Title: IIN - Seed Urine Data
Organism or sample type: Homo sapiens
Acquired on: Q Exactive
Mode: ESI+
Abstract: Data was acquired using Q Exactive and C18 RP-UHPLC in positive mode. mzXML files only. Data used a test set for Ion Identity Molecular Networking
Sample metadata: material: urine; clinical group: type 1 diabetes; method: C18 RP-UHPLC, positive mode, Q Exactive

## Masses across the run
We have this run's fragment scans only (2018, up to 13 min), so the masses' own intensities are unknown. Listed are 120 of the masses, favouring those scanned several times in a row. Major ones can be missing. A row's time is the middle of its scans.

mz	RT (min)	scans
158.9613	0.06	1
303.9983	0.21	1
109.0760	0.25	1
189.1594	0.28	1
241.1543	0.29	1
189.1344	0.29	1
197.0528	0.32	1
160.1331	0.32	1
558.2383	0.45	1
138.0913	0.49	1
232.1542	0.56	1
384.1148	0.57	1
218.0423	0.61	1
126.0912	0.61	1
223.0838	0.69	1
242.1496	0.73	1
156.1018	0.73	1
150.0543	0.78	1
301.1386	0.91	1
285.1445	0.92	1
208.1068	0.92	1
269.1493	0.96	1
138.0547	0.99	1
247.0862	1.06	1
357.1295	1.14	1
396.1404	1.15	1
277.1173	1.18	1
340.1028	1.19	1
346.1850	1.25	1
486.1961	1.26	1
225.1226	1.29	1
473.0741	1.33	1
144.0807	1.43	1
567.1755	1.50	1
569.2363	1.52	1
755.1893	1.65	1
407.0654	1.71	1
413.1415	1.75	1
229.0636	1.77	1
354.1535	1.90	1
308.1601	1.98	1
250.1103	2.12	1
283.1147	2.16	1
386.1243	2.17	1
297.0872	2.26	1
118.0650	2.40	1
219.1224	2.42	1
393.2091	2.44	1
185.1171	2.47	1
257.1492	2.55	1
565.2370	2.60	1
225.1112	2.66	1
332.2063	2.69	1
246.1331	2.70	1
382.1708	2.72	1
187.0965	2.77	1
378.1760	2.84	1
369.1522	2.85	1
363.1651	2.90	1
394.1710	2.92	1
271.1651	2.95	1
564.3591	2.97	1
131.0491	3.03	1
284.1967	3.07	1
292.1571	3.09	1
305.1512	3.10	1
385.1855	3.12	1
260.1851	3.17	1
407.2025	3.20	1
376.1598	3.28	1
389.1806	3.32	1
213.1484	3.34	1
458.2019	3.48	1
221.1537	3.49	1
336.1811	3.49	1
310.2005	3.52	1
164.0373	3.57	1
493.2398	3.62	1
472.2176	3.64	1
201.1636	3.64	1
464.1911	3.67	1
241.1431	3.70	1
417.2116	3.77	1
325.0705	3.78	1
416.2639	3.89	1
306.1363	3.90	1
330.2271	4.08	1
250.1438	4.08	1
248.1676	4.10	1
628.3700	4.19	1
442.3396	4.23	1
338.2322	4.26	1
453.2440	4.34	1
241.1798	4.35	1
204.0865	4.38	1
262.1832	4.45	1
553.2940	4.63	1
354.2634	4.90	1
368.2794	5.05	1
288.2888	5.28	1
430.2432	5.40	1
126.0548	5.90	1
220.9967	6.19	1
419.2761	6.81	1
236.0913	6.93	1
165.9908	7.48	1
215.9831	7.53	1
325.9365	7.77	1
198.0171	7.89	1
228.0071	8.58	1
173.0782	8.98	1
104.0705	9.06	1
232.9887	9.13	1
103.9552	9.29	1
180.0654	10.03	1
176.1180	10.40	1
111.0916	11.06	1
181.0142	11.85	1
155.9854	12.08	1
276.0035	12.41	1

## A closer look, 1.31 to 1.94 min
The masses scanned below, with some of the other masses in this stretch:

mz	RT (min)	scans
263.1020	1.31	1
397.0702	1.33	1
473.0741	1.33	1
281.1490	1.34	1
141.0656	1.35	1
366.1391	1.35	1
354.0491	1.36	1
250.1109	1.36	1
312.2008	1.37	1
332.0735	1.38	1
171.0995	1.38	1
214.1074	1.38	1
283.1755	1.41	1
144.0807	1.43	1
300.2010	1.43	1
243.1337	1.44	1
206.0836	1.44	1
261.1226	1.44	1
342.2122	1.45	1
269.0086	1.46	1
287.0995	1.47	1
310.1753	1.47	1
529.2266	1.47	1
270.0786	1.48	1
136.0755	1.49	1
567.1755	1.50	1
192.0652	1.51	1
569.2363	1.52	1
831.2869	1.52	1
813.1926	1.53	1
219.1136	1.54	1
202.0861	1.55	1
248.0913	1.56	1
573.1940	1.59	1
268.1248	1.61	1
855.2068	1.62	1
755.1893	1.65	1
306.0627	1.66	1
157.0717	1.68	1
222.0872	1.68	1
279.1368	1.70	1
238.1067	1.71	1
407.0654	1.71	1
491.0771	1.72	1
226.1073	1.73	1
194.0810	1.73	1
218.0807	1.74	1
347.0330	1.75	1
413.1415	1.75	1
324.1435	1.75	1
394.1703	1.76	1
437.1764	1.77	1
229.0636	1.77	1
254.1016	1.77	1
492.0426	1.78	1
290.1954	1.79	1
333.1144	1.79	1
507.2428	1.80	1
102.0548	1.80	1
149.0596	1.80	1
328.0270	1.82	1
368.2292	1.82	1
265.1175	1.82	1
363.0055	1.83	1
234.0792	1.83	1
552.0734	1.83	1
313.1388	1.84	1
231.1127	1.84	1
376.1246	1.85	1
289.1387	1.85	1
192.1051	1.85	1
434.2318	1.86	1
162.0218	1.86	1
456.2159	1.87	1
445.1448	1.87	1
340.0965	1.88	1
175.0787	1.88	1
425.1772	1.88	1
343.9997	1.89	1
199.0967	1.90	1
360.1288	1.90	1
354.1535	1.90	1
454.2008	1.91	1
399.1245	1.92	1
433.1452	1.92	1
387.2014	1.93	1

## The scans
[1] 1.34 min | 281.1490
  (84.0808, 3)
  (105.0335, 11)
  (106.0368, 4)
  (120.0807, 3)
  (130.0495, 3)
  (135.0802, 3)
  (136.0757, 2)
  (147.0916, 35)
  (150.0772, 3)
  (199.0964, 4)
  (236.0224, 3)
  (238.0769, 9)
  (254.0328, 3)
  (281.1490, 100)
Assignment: Small ions: 147.0916 C9H11N2+, 136.0757 C8H10NO+, 130.0495 C5H8NO3+, 120.0807 C8H10N+, 84.0808 C5H10N+. Tentative formulas, best first: C14H21N2O4+ 0.20.

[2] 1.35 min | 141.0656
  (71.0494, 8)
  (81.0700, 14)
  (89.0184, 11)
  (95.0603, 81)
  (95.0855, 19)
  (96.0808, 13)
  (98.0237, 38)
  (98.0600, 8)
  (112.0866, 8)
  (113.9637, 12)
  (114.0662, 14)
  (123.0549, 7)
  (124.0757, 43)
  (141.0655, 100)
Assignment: C6H9N2O2+; most likely C6H8N2O2 as [M+H]+. No structure assigned. Estimated probability 0.89.
Assigned peaks:
71.0494 C4H7O+ loss of C2H2N2O
95.0603 C5H7N2+ loss of CH2O2
98.0237 C4H4NO2+ loss of C2H5N
98.0600 C5H8NO+ loss of HNCO
123.0549 C6H7N2O+ loss of H2O
141.0655 C6H9N2O2+ (precursor)

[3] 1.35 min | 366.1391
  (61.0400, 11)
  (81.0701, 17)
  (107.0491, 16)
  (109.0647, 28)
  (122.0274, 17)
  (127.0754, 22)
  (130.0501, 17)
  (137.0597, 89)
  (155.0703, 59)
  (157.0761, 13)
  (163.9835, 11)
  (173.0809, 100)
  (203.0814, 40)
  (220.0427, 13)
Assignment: C14H24NO10+; most likely C14H20O10 as [M+NH4]+. No structure assigned. Estimated probability 0.76.
Assigned peaks:
81.0701 C6H9+
107.0491 C7H7O+
109.0647 C7H9O+
127.0754 C7H11O2+
137.0597 C8H9O2+
155.0703 C8H11O3+
163.9835 C3H2NO7+
173.0809 C8H13O4+

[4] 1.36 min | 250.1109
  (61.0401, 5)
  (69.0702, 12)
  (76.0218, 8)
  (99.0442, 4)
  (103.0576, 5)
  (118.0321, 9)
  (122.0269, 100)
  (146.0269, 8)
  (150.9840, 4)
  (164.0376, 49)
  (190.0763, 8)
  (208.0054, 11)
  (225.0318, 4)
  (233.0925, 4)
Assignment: C10H20NO4S+; most likely C10H19NO4S as [M+H]+. No structure assigned. Estimated probability 0.72. Likely class: Carboxylic acids and derivatives.
Ranked candidates for C10H19NO4S [M+H]+:
N-acetylfelinine*, CC(=O)NC(CSC(C)(C)CCO)C(=O)O, p=0.18
other, p=0.82
Assigned peaks:
69.0702 C5H9+
76.0218 C2H6NS+
99.0442 C5H7O2+
103.0576 C5H11S+
118.0321 C4H8NOS+
122.0269 C3H8NO2S+
146.0269 C5H8NO2S+
164.0376 C5H10NO3S+ loss of C5H10O

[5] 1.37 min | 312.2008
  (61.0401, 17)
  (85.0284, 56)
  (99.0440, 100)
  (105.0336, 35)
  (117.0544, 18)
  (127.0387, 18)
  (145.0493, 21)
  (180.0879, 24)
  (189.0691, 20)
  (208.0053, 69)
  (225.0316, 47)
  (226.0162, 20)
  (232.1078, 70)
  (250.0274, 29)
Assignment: Tentative composition C13H30NO7+. The call may need more than this one scan.

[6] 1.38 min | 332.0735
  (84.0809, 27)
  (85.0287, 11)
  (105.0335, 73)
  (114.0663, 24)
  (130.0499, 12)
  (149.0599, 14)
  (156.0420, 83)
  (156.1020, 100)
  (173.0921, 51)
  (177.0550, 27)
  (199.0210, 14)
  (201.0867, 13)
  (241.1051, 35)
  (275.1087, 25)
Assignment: Ion formula C14H15NNaO7+; adduct and structure open. This ion alone may not settle the call.

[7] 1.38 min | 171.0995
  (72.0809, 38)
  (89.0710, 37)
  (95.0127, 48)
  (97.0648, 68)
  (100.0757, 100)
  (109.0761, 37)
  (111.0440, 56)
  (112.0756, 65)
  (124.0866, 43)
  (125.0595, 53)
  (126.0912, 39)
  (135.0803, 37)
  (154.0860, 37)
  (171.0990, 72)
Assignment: Ion formula C7H16NaO3+; adduct and structure open. This ion alone may not settle the call. Much of the strong signal is not assigned to this ion.

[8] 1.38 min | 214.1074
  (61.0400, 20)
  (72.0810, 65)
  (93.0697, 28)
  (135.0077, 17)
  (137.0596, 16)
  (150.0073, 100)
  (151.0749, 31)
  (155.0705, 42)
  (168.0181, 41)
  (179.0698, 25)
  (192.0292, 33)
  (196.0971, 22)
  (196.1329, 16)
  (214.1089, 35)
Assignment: C10H16NO4+; most likely C10H15NO4 as [M+H]+. No structure assigned. Estimated probability 0.75.
Assigned peaks:
72.0810 C4H10N+
93.0697 C7H9+
137.0596 C8H9O2+ loss of C2H7NO2
151.0749 C9H11O2+ loss of CH5NO2
155.0705 C8H11O3+ loss of C2H5NO
179.0698 C10H11O3+ loss of H2O + NH3
196.0971 C10H14NO3+ loss of H2O
214.1089 C10H16NO4+ (precursor)

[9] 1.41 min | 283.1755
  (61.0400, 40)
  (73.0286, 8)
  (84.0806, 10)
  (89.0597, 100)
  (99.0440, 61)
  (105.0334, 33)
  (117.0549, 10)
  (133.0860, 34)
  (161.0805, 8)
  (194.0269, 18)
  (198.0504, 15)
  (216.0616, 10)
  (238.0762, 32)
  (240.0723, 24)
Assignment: [M+H]+ of C12H26O7; probably Hexaethylene glycol, OCCOCCOCCOCCOCCOCCO or a near isomer. Estimated probability 0.76.
Ranked candidates for C12H26O7 [M+H]+:
Hexaethylene glycol, OCCOCCOCCOCCOCCOCCO, p=0.49
other, p=0.51
Assigned peaks:
73.0286 C3H5O2+
89.0597 C4H9O2+
99.0440 C5H7O2+
105.0334 C7H5O+
117.0549 C5H9O3+
133.0860 C6H13O3+

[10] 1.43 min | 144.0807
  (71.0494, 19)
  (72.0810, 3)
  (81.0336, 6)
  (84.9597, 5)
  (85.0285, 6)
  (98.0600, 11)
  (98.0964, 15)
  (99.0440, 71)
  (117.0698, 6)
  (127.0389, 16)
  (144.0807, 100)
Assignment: Tentative composition C10H10N+. A better scan would help confirm this. Much of the strong signal is not assigned to this ion.

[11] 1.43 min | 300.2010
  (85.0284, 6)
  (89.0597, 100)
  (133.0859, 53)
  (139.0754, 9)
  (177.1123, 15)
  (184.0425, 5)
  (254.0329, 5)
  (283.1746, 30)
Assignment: Appears at about the same time as scan 9, and the two masses fit one molecule, C12H26O7, as [M+H]+ there and [M+NH4]+ here. Likely Hexaethylene glycol, OCCOCCOCCOCCOCCOCCO (C12H26O7, [M+NH4]+). Estimated probability 0.75. Likely class: Organooxygen compounds.
Ranked candidates for C12H26O7 [M+NH4]+:
Hexaethylene glycol, OCCOCCOCCOCCOCCOCCO, p=0.75
other, p=0.25
Assigned peaks:
85.0284 C4H5O2+
89.0597 C4H9O2+ (*CCOCCO)
133.0859 C6H13O3+ (*CCOCCOCCO)
139.0754 C8H11O2+
283.1746 C12H27O7+ loss of NH3

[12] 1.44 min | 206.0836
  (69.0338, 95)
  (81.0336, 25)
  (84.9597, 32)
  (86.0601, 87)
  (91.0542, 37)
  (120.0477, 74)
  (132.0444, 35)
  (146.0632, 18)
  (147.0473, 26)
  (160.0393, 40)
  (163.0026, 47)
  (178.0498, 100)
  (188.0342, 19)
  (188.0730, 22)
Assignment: C8H16NO3S+; most likely C8H15NO3S as [M+H]+. No structure assigned. Estimated probability 0.80.
Assigned peaks:
69.0338 C4H5O+
81.0336 C5H5O+
86.0601 C4H8NO+
91.0542 C7H7+
120.0477 C4H10NOS+ loss of C4H6O2
146.0632 C6H12NOS+ loss of C2H4O2
147.0473 C6H11O2S+ loss of C2H5NO
188.0730 C8H14NO2S+ loss of H2O

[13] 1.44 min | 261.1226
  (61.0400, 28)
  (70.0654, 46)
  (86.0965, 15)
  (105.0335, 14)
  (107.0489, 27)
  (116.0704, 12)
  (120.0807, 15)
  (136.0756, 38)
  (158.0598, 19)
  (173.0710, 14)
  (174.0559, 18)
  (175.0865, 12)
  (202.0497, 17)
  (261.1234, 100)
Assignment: [M+H]+ of C14H16N2O3; probably cyclo(tyrosyl-prolyl), O=C1NC(Cc2ccc(O)cc2)C(=O)N2CCCC12 or a near isomer. Estimated probability 0.90. Likely class: Carboxylic acids and derivatives.
Ranked candidates for C14H16N2O3 [M+H]+:
cyclo(tyrosyl-prolyl), O=C1NC(Cc2ccc(O)cc2)C(=O)N2CCCC12, p=0.33
other, p=0.67
Assigned peaks:
70.0654 C4H8N+
86.0965 C5H12N+
105.0335 C7H5O+
107.0489 C7H7O+
116.0704 C5H10NO2+
120.0807 C8H10N+
136.0756 C8H10NO+
158.0598 C10H8NO+
173.0710 C10H9N2O+ loss of C4H8O2
174.0559 C10H8NO2+ loss of C4H9NO
175.0865 C10H11N2O+ loss of C4H6O2
202.0497 C11H8NO3+ loss of C3H9N
261.1234 C14H17N2O3+ (precursor)

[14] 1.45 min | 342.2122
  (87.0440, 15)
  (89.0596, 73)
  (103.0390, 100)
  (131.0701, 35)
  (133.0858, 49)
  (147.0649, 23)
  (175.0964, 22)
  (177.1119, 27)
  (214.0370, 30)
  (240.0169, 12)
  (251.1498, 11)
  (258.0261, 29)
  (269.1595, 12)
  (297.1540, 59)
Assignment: [M+NH4]+ of C14H28O8; a weak lead is CCOC(=O)COCCOCCOCCOCCOCCO or something close to it. Estimated probability 0.50.
Ranked candidates for C14H28O8 [M+NH4]+:
CCOC(=O)COCCOCCOCCOCCOCCO, p=0.42
other, p=0.58
Assigned peaks:
87.0440 C4H7O2+
89.0596 C4H9O2+
103.0390 C4H7O3+
131.0701 C6H11O3+
133.0858 C6H13O3+
147.0649 C6H11O4+
175.0964 C8H15O4+
177.1119 C8H17O4+
251.1498 C11H23O6+ loss of C3H9NO2
269.1595 C11H25O7+ loss of C3H7NO
297.1540 C12H25O8+ loss of C2H7N

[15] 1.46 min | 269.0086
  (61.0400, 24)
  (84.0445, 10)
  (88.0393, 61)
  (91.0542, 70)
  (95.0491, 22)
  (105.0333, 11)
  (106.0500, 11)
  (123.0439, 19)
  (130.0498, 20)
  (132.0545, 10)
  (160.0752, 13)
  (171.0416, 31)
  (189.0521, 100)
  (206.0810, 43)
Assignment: C9H10NaO6S+; most likely C9H10O6S as [M+Na]+. No structure assigned. A better scan would help confirm this. Estimated probability 0.87.
Assigned peaks:
91.0542 C7H7+
95.0491 C6H7O+
105.0333 C7H5O+
123.0439 C7H7O2+
171.0416 C9H8NaO2+ loss of H2O4S
189.0521 C9H10NaO3+ loss of SO3

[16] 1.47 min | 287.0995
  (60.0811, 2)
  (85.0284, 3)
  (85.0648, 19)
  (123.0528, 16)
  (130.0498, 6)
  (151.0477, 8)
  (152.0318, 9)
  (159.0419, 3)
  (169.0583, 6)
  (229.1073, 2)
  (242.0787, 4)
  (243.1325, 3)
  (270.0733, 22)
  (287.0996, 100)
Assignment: [M+Na]+ of C13H16N2O4; best candidate, uncertain: Phenylacetylglutamine, NC(=O)CCC(NC(=O)Cc1ccccc1)C(=O)O. Estimated probability 0.65. Likely class: Carboxylic acids and derivatives.
Ranked candidates for C13H16N2O4 [M+Na]+:
Phenylacetylglutamine, NC(=O)CCC(NC(=O)Cc1ccccc1)C(=O)O, p=0.65
other, p=0.35
Assigned peaks:
60.0811 C3H10N+
85.0284 C4H5O2+
85.0648 C5H9O+
123.0528 C4H8N2NaO+
130.0498 C5H8NO3+
151.0477 C5H8N2NaO2+
152.0318 C5H7NNaO3+
159.0419 C8H8NaO2+
169.0583 C5H10N2NaO3+
242.0787 C12H13NNaO3+ loss of CH3NO
270.0733 C13H13NNaO4+ loss of NH3
287.0996 C13H16N2NaO4+ (precursor)

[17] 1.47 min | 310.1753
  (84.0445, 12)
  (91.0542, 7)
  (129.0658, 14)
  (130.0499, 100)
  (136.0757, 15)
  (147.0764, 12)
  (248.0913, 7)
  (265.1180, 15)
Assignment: Tentative composition C15H24N3O4+. Estimated probability 0.89. Likely class: Carboxylic acids and derivatives.
Assigned peaks:
84.0445 C4H6NO+
91.0542 C7H7+
129.0658 C5H9N2O2+
130.0499 C5H8NO3+
136.0757 C8H10NO+
147.0764 C5H11N2O3+
265.1180 C13H17N2O4+ loss of C2H7N

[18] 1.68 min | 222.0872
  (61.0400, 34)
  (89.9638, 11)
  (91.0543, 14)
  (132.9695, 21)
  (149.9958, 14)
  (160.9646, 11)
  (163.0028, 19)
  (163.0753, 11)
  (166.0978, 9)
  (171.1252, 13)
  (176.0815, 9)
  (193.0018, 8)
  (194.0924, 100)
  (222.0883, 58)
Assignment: Ion formula C10H12N3O3+; adduct and structure open. This ion alone may not settle the call. Estimated probability 0.95.
Assigned peaks:
91.0543 C7H7+
166.0978 C8H12N3O+ loss of C2O2
176.0815 C9H10N3O+ loss of CH2O2
194.0924 C9H12N3O2+ loss of CO
222.0883 C10H12N3O3+ (precursor)

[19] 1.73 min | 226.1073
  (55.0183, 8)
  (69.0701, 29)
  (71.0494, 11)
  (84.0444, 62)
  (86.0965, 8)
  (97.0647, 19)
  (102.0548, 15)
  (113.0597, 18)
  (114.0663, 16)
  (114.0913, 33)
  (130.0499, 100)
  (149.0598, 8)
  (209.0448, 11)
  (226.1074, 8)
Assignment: Ion formula C11H16NO4+; adduct and structure open. Estimated probability 0.99. Likely class: Carboxylic acids and derivatives.
Assigned peaks:
55.0183 C3H3O+
69.0701 C5H9+
71.0494 C4H7O+
84.0444 C4H6NO+
86.0965 C5H12N+
97.0647 C6H9O+
102.0548 C4H8NO2+
113.0597 C6H9O2+
114.0913 C6H12NO+
130.0499 C5H8NO3+ loss of C6H8O
149.0598 C9H9O2+ loss of C2H7NO2
226.1074 C11H16NO4+ (precursor)

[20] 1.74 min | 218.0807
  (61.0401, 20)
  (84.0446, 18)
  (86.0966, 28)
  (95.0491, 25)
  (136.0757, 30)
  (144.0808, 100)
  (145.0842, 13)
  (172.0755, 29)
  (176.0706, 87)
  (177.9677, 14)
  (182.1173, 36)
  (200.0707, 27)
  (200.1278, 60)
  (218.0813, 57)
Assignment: Ion formula C12H12NO3+; adduct and structure open. Estimated probability 0.97.
Assigned peaks:
84.0446 C4H6NO+
95.0491 C6H7O+
136.0757 C8H10NO+ loss of C4H2O2
144.0808 C10H10N+ loss of C2H2O3
172.0755 C11H10NO+ loss of CH2O2
176.0706 C10H10NO2+ loss of C2H2O
200.0707 C12H10NO2+ loss of H2O
218.0813 C12H12NO3+ (precursor)

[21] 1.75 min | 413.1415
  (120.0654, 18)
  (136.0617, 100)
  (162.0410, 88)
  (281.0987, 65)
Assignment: [M+H]+, C15H20N6O8, CC(O)C(NC(=O)Nc1ncnc2c1ncn2C1OC(CO)C(O)C1O)C(=O)O, N6-Threonylcarbamoyladenosine [level 2]. (Nucleosides, nucleotides, and analogues > Purine nucleosides).
Assigned peaks:
120.0654 C4H10NO3+ (*NC(C(=O)O)C(C)O)
136.0617 C5H6N5+ protonated adenine
162.0410 C6H4N5O+
281.0987 C10H13N6O4+ (*n1cnc2c(NC(=O)NC(C(=O)O)C(C)O)ncnc21)

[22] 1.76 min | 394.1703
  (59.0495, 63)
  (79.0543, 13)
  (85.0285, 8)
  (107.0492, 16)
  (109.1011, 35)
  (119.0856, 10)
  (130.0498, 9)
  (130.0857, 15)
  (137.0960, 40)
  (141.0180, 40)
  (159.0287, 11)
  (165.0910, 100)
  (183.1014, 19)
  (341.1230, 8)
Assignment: Ion formula C16H28NO10+; adduct and structure open. Estimated probability 1.00.
Assigned peaks:
59.0495 C3H7O+
79.0543 C6H7+
85.0285 C4H5O2+
107.0492 C7H7O+
109.1011 C8H13+
119.0856 C9H11+
137.0960 C9H13O+
141.0180 C6H5O4+
159.0287 C6H7O5+
165.0910 C10H13O2+
183.1014 C10H15O3+
341.1230 C16H21O8+ loss of 2 H2O + NH3

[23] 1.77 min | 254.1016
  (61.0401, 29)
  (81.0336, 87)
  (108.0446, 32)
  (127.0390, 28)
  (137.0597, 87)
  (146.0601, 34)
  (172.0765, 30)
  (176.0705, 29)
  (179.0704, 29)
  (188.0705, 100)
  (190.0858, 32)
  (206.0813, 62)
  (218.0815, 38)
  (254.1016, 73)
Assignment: Tentative composition C12H16NO5+. Estimated probability 0.78.
Assigned peaks:
81.0336 C5H5O+
108.0446 C6H6NO+
127.0390 C6H7O3+
137.0597 C8H9O2+
146.0601 C9H8NO+
172.0765 C11H10NO+
176.0705 C10H10NO2+ loss of C2H6O3
179.0704 C10H11O3+ loss of C2H5NO2
188.0705 C11H10NO2+
190.0858 C11H12NO2+ loss of CH2O2 + H2O
206.0813 C11H12NO3+ loss of CH4O2
218.0815 C12H12NO3+ loss of 2 H2O
254.1016 C12H16NO5+ (precursor)

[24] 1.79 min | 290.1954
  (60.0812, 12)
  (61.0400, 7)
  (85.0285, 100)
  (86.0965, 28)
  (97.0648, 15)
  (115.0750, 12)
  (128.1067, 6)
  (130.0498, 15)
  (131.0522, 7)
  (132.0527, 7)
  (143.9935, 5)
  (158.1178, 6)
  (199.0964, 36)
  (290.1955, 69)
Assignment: Level 3: CAR 7:0;O | C14H27NO5 | [M+H]+. Only the carbons, unsaturation and extra oxygens of the chain are known.
Assigned peaks:
60.0812 C3H10N+
85.0285 C4H5O2+
86.0965 C5H12N+
97.0648 C6H9O+
115.0750 C6H11O2+
128.1067 C7H14NO+
130.0498 C5H8NO3+
158.1178 C8H16NO2+
290.1955 C14H28NO5+ (precursor)

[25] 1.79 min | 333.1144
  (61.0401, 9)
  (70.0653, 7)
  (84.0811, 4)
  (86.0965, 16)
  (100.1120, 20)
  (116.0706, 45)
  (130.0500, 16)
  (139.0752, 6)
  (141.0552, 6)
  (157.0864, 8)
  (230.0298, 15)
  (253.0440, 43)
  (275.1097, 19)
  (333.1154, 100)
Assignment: Small ions: 157.0864 C8H13O3+, 141.0552 C7H9O3+, 130.0500 C5H8NO3+, 116.0706 C5H10NO2+, 100.1120 C6H14N+, 86.0965 C5H12N+, 84.0811 C5H10N+, 70.0653 C4H8N+.

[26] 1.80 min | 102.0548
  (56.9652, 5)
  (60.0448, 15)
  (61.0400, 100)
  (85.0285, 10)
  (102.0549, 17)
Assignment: C4H8NO2+; most likely C4H7NO2 as [M+H]+. No structure assigned. Much of the strong signal is not assigned to this ion.

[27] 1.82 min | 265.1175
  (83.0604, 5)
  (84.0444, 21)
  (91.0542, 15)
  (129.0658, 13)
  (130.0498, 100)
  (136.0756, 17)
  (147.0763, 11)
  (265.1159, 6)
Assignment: Neutral formula C13H16N2O4 ([M+H]+); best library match Phenylacetylglutamine, SMILES NC(=O)CCC(NC(=O)Cc1ccccc1)C(=O)O. Compound class: Carboxylic acids and derivatives.
Assigned peaks:
83.0604 C4H7N2+
84.0444 C4H6NO+
91.0542 C7H7+ benzyl/tropylium
129.0658 C5H9N2O2+
130.0498 C5H8NO3+ (*C(CCC(N)=O)C(=O)O)
136.0756 C8H10NO+ (*NC(=O)Cc1ccccc1)
147.0763 C5H11N2O3+ (*NC(CCC(N)=O)C(=O)O)
265.1159 C13H17N2O4+ (precursor)

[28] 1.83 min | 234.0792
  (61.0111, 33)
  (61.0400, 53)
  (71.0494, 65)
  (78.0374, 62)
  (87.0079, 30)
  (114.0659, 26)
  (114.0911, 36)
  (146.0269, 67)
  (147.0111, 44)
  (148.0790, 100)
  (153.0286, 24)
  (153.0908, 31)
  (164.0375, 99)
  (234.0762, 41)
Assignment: C9H16NO4S+; most likely C9H15NO4S as [M+H]+. No structure assigned. Estimated probability 0.94. Likely class: Fatty Acyls.
Ranked candidates for C9H15NO4S [M+H]+:
CC(C)C(=O)NCCSC(=O)CC(=O)O, p=0.26
CCCC(=O)NCCSC(=O)CC(=O)O (in silico), p=0.03
other, p=0.71
Assigned peaks:
61.0111 C2H5S+
71.0494 C4H7O+
78.0374 C2H8NS+
87.0079 C3H3O3+
114.0911 C6H12NO+
146.0269 C5H8NO2S+ loss of C4H8O2
147.0111 C5H7O3S+ loss of C4H9NO
148.0790 C6H14NOS+ loss of C3H2O3
153.0908 C9H13O2+ loss of H3NO2S
164.0375 C5H10NO3S+ loss of C4H6O

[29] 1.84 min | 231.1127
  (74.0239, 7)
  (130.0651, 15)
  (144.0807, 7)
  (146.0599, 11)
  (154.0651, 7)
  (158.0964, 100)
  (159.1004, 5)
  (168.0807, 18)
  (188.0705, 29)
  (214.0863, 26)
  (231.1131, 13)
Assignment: Level 2: Tetrahydroharman-3-carboxylic acid | C13H14N2O2 | [M+H]+ | CC1NC(C(=O)O)Cc2c1[nH]c1ccccc21. Compound class: Alkaloids and derivatives / Harmala alkaloids.
Assigned peaks:
74.0239 C2H4NO2+
130.0651 C9H8N+ indolylmethyl (quinolinium)
144.0807 C10H10N+ loss of C3H5NO2
146.0599 C9H8NO+ loss of C4H7NO
154.0651 C11H8N+ loss of C2H7NO2
158.0964 C11H12N+ loss of C2H3NO2
168.0807 C12H10N+ loss of CH5NO2
188.0705 C11H10NO2+ loss of C2H5N
214.0863 C13H12NO2+ loss of NH3
231.1131 C13H15N2O2+ (precursor)

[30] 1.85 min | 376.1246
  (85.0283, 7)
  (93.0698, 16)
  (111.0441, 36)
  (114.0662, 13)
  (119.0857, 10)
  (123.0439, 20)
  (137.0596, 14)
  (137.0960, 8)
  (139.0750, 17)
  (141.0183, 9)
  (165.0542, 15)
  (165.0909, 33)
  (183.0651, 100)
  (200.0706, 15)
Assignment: C15H22NO10+; most likely C15H18O10 as [M+NH4]+. No structure assigned. Estimated probability 0.90.
Assigned peaks:
85.0283 C4H5O2+
93.0698 C7H9+
111.0441 C6H7O2+
119.0857 C9H11+
123.0439 C7H7O2+
137.0596 C8H9O2+
137.0960 C9H13O+
139.0750 C8H11O2+
141.0183 C6H5O4+
165.0542 C9H9O3+
165.0909 C10H13O2+
183.0651 C9H11O4+
200.0706 C12H10NO2+

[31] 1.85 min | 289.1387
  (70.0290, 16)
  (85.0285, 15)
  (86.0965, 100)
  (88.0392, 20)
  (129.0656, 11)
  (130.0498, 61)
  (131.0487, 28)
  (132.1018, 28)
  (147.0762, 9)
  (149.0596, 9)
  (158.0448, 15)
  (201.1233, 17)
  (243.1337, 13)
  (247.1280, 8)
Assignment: C12H21N2O6+; most likely C12H20N2O6 as [M+H]+. No structure assigned. Estimated probability 0.99. Likely class: Carboxylic acids and derivatives.
Assigned peaks:
70.0290 C3H4NO+
85.0285 C4H5O2+
86.0965 C5H12N+
88.0392 C3H6NO2+
129.0656 C5H9N2O2+
130.0498 C5H8NO3+
131.0487 C9H7O+
132.1018 C6H14NO2+
147.0762 C5H11N2O3+
149.0596 C9H9O2+
158.0448 C6H8NO4+
201.1233 C9H17N2O3+ loss of C3H4O3
243.1337 C11H19N2O4+ loss of CH2O2
247.1280 C10H19N2O5+ loss of C2H2O

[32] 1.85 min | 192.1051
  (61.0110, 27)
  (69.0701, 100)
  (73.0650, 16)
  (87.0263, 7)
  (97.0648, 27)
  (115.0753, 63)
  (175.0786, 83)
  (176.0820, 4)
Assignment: Ion formula C8H18NO2S+; adduct and structure open. Estimated probability 1.00.
Assigned peaks:
61.0110 C2H5S+
69.0701 C5H9+
73.0650 C4H9O+
87.0263 C4H7S+
97.0648 C6H9O+
115.0753 C6H11O2+ loss of C2H7NS
175.0786 C8H15O2S+ loss of NH3

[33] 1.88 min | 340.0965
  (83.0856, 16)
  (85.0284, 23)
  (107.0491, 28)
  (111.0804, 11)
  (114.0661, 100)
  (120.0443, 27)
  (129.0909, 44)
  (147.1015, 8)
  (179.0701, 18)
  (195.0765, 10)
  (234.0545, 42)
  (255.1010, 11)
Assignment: Small ions: 147.1015 C7H15O3+, 129.0909 C7H13O2+, 114.0661 C4H8N3O+, 111.0804 C7H11O+, 107.0491 C7H7O+, 85.0284 C4H5O2+, 83.0856 C6H11+. Tentative formulas, best first: C14H18N3O5S+ 0.29.

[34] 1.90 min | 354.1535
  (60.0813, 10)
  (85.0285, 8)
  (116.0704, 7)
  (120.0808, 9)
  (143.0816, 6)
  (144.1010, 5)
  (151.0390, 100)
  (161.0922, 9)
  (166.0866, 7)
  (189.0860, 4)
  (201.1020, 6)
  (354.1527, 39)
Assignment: Ion formula C17H24NO7+; adduct and structure open. Estimated probability 0.98.
Assigned peaks:
60.0813 C3H10N+
85.0285 C4H5O2+
116.0704 C5H10NO2+
120.0808 C8H10N+
144.1010 C7H14NO2+
151.0390 C8H7O3+
166.0866 C9H12NO2+
354.1527 C17H24NO7+ (precursor)

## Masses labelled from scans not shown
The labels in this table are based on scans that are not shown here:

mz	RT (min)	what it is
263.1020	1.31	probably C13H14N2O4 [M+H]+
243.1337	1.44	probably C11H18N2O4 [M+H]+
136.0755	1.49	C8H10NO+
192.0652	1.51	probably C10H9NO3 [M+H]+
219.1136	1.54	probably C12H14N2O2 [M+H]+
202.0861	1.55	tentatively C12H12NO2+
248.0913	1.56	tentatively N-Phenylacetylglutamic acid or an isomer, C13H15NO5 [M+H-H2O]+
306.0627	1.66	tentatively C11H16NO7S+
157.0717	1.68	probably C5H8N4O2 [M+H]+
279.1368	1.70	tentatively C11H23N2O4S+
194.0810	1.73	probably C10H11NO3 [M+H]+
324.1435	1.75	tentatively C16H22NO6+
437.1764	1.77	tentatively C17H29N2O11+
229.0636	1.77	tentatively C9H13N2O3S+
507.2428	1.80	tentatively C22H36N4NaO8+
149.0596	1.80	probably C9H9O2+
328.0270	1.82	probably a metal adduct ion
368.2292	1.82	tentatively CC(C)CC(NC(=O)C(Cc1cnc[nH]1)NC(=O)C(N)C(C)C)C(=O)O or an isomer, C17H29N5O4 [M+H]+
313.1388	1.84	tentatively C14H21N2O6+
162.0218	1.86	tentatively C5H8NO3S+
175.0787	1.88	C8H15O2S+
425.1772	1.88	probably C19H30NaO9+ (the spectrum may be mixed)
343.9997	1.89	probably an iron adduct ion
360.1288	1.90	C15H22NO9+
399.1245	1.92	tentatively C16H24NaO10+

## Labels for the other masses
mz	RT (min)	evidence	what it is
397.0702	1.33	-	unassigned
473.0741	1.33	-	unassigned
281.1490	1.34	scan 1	unassigned
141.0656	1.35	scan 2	probably C6H8N2O2 [M+H]+
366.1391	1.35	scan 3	probably C14H20O10 [M+NH4]+
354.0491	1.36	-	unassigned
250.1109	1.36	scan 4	probably C10H19NO4S [M+H]+
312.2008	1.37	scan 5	tentatively C13H30NO7+
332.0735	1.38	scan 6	probably C14H15NNaO7+
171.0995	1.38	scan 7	probably C7H16NaO3+ (the spectrum may be mixed)
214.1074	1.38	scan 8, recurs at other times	probably C10H15NO4 [M+H]+ (perhaps background, or a peak's tail)
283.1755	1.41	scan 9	likely Hexaethylene glycol or an isomer, C12H26O7 [M+H]+, usually a lab contaminant
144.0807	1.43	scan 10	tentatively C10H10N+ (the spectrum may be mixed)
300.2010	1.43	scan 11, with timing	probably [M+NH4]+ of the molecule that gives 283.1755 (likely Hexaethylene glycol or an isomer), usually a lab contaminant
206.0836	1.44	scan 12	probably C8H15NO3S [M+H]+
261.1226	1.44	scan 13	likely cyclo(tyrosyl-prolyl) or an isomer, C14H16N2O3 [M+H]+
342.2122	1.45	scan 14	tentatively CCOC(=O)COCCOCCOCCOCCOCCO or an isomer, C14H28O8 [M+NH4]+, usually a lab contaminant
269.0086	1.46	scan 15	probably C9H10O6S [M+Na]+
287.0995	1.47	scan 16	tentatively Phenylacetylglutamine, C13H16N2O4 [M+Na]+
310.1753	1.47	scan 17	tentatively C15H24N3O4+
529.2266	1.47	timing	probably [2M+H]+ of the molecule that gives 287.0995 (tentatively Phenylacetylglutamine)
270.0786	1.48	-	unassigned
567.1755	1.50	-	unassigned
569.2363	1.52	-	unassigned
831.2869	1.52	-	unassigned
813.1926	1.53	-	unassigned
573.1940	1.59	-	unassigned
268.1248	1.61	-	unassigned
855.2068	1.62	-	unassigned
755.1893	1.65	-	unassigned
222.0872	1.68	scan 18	probably C10H12N3O3+
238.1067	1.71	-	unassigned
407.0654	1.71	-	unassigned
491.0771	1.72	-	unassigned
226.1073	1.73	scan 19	C11H16NO4+
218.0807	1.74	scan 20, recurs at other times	C12H12NO3+ (perhaps background, or a peak's tail)
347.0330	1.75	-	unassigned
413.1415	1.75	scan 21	putatively N6-Threonylcarbamoyladenosine, C15H20N6O8 [M+H]+
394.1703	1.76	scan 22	C16H28NO10+
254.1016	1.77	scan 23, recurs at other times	tentatively C12H16NO5+ (perhaps background, or a peak's tail)
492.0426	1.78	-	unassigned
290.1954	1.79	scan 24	CAR 7:0;O, C14H27NO5 [M+H]+
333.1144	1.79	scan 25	unassigned
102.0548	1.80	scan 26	probably C4H7NO2 [M+H]+ (the spectrum may be mixed)
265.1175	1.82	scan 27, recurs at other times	putatively Phenylacetylglutamine, C13H16N2O4 [M+H]+ (perhaps background, or a peak's tail)
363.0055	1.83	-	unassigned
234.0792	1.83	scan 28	probably C9H15NO4S [M+H]+
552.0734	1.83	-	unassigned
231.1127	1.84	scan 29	putatively Tetrahydroharman-3-carboxylic acid, C13H14N2O2 [M+H]+
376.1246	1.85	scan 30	probably C15H18O10 [M+NH4]+
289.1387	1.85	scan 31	probably C12H20N2O6 [M+H]+
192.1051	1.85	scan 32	C8H18NO2S+
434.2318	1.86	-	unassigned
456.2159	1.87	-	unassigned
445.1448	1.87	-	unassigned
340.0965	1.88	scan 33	unassigned
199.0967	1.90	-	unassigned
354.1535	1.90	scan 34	C17H24NO7+
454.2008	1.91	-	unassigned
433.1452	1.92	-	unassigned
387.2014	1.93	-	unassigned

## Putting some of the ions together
- At 1.41 min, 2 masses probably come from one molecule, likely Hexaethylene glycol or an isomer (C12H26O7), usually a lab contaminant: 283.1755 [M+H]+ and 300.2010 [M+NH4]+.
- At 1.47 min, 2 masses probably come from one molecule, tentatively Phenylacetylglutamine (C13H16N2O4): 287.0995 [M+Na]+ and 529.2266 [2M+H]+.